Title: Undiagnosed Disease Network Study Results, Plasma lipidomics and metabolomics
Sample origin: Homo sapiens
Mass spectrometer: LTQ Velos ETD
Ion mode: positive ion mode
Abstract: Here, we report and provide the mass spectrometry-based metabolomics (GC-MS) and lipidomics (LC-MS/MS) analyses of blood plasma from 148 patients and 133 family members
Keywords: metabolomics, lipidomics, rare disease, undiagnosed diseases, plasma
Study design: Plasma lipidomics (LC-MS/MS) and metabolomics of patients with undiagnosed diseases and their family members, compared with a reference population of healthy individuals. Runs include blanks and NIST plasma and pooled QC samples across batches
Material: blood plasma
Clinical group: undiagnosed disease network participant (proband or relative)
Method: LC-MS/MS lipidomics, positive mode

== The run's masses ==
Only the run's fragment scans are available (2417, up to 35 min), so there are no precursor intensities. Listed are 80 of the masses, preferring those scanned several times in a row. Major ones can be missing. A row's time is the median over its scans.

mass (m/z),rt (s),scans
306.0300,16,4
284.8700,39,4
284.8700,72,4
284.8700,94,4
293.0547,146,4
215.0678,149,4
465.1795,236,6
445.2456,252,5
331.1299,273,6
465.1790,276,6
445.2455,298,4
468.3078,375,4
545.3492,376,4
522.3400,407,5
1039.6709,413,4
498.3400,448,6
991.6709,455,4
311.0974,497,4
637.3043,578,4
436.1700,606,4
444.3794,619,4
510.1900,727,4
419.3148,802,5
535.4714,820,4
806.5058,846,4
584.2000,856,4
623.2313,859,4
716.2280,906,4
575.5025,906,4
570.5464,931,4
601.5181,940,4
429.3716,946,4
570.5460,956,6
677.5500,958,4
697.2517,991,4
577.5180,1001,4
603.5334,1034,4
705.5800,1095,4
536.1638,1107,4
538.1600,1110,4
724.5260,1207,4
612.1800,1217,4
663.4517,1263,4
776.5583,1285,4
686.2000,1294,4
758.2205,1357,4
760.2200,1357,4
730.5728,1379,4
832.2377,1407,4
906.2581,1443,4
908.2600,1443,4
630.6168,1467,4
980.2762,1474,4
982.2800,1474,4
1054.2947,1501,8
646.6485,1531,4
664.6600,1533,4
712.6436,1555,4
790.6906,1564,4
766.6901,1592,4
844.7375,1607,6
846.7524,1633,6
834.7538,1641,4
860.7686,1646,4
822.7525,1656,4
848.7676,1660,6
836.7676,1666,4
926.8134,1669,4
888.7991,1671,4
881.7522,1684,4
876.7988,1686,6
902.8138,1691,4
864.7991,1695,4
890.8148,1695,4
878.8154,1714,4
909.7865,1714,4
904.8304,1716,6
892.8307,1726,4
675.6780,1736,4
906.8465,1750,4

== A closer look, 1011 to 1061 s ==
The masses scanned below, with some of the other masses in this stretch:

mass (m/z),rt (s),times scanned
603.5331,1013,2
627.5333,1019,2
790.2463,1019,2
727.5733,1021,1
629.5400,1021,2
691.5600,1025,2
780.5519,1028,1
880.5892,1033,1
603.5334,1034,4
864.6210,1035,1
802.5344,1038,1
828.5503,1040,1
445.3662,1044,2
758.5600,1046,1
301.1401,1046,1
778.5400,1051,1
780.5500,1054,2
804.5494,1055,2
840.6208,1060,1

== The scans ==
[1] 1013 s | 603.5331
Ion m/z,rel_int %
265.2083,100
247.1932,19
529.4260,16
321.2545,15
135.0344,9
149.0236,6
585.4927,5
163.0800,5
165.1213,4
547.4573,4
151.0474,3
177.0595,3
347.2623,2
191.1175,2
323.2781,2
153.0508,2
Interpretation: Ion formula C39H71O4+; adduct and structure open. This scan alone may not settle the call. Much of the strong signal is not assigned to this ion.

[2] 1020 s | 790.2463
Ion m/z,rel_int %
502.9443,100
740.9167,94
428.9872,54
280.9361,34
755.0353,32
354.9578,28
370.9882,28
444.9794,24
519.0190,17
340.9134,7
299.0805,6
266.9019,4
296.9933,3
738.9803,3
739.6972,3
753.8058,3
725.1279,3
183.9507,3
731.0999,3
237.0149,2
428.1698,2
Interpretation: Likely siloxane background ion. This scan alone may not settle the call. Confidence 0.93.

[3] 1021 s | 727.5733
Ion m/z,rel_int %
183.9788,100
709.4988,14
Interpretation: C41H80N2O6P+; most likely C41H79N2O6P as [M+H]+. No structure assigned. Confidence 0.83. Class: Sphingolipids. This scan alone may not settle the call.

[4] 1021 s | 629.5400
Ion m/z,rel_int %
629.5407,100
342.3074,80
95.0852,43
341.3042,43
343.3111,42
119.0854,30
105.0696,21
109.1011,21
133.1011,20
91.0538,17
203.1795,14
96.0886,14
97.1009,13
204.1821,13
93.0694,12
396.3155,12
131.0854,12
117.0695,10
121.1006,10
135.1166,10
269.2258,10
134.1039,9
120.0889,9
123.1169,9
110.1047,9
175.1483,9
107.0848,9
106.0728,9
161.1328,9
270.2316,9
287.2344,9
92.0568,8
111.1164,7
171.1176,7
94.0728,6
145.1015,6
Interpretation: Ion formula probably C41H71O4+. The selected precursor is its M+2 isotope peak. Confidence 0.59.

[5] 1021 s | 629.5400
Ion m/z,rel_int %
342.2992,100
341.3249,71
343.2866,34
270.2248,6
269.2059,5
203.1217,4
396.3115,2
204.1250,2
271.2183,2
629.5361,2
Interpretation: Ion formula probably C41H71O4+. The selected precursor is its M+2 isotope peak.

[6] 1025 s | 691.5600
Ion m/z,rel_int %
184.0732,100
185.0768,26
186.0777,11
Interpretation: Likely inorganic or metal-containing ion. This scan alone may not settle the call. Confidence 0.76.

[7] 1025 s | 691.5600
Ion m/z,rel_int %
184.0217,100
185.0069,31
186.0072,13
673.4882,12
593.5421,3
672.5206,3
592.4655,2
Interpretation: Likely inorganic or metal-containing ion. This scan alone may not settle the call. Confidence 0.75.

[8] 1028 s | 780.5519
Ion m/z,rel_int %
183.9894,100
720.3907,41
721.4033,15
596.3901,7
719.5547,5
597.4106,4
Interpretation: Ion formula probably C44H79NO8P+. This scan alone may not settle the call.

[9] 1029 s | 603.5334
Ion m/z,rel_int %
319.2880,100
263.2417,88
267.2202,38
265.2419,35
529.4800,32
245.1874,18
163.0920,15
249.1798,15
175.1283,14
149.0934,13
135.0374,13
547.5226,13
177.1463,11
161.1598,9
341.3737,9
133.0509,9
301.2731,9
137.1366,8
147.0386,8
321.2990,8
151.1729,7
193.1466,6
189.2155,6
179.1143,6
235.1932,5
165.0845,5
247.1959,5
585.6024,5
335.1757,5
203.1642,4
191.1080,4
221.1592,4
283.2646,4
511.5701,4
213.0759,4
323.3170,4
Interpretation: Ion formula probably C39H71O4+. Much of the strong signal is not assigned to this ion.

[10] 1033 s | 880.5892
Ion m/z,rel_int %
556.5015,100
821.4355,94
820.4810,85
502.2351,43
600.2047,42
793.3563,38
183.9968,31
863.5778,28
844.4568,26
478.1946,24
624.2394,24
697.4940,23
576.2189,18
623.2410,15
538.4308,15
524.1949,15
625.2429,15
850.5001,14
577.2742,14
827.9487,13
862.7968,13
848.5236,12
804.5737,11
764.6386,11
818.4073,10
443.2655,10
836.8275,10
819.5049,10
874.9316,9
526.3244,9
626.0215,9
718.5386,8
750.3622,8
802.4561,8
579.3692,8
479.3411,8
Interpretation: Ion formula probably C45H87NO13P+. This scan alone may not settle the call. Much of the strong signal is not assigned to this ion.

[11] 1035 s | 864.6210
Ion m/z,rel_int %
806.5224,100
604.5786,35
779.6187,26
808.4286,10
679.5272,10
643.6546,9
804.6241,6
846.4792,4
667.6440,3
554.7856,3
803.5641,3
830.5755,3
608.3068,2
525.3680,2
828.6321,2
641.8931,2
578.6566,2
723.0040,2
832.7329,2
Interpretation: Ion formula probably C46H90NO11S+. This scan alone may not settle the call. Much of the strong signal is not assigned to this ion.

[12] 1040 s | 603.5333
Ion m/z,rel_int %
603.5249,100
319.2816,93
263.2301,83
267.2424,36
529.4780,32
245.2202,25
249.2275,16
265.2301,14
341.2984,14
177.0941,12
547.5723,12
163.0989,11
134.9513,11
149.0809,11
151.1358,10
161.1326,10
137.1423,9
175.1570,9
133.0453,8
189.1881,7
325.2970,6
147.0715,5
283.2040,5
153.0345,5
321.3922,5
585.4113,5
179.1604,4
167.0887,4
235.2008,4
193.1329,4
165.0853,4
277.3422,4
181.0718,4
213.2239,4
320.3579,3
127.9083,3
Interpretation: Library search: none. No confident formula. Small ions: 161.1326 C12H17+, 149.0809 C6H13O4+.

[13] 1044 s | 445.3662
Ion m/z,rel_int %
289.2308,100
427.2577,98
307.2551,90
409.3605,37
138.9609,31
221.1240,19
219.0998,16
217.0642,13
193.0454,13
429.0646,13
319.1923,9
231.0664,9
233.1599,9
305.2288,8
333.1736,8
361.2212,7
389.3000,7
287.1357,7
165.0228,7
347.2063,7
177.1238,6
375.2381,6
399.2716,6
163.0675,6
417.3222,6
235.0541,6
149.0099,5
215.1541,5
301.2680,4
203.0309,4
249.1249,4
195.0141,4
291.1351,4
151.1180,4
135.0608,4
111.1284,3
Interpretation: Ion formula probably C29H49O3+. This scan alone may not settle the call. Much of the strong signal is not assigned to this ion.

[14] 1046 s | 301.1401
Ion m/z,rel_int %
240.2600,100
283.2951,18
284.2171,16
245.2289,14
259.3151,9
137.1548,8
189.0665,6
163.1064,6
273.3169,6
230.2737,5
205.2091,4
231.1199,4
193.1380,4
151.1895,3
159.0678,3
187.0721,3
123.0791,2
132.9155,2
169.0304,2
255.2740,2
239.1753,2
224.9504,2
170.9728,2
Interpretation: Ion formula C16H22NaO4+; adduct and structure open. This ion alone may not settle the call.

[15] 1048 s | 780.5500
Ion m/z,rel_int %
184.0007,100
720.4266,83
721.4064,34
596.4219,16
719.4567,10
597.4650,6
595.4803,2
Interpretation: Ion formula C44H79NO8P+; adduct and structure open. This scan alone may not settle the call. Much of the strong signal is not assigned to this ion.

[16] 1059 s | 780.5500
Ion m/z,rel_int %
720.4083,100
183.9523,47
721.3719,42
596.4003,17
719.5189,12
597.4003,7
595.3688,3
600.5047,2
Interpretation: Ion formula probably C44H79NO8P+. This scan alone may not settle the call. Much of the strong signal is not assigned to this ion.

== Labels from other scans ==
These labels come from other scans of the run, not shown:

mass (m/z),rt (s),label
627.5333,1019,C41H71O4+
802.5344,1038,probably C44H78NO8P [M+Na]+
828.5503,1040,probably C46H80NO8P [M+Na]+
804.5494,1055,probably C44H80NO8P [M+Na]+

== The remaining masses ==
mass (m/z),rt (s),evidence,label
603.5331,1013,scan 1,probably C39H71O4+ (the spectrum may be mixed)
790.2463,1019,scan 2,probably a siloxane background ion
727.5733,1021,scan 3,probably C41H79N2O6P [M+H]+
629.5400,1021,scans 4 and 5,perhaps an isotope peak of C41H71O4+
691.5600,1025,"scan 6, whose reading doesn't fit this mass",unknown
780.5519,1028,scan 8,tentatively C44H79NO8P+
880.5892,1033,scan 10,tentatively C45H87NO13P+ (the spectrum may be mixed)
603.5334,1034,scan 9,tentatively C39H71O4+ (the spectrum may be mixed)
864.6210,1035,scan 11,tentatively C46H90NO11S+ (the spectrum may be mixed)
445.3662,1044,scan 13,tentatively C29H49O3+ (the spectrum may be mixed)
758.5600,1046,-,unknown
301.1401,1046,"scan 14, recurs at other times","probably C16H22NaO4+ (perhaps background, or a peak's tail)"
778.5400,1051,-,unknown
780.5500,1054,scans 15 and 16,probably C44H79NO8P+ (the spectrum may be mixed)
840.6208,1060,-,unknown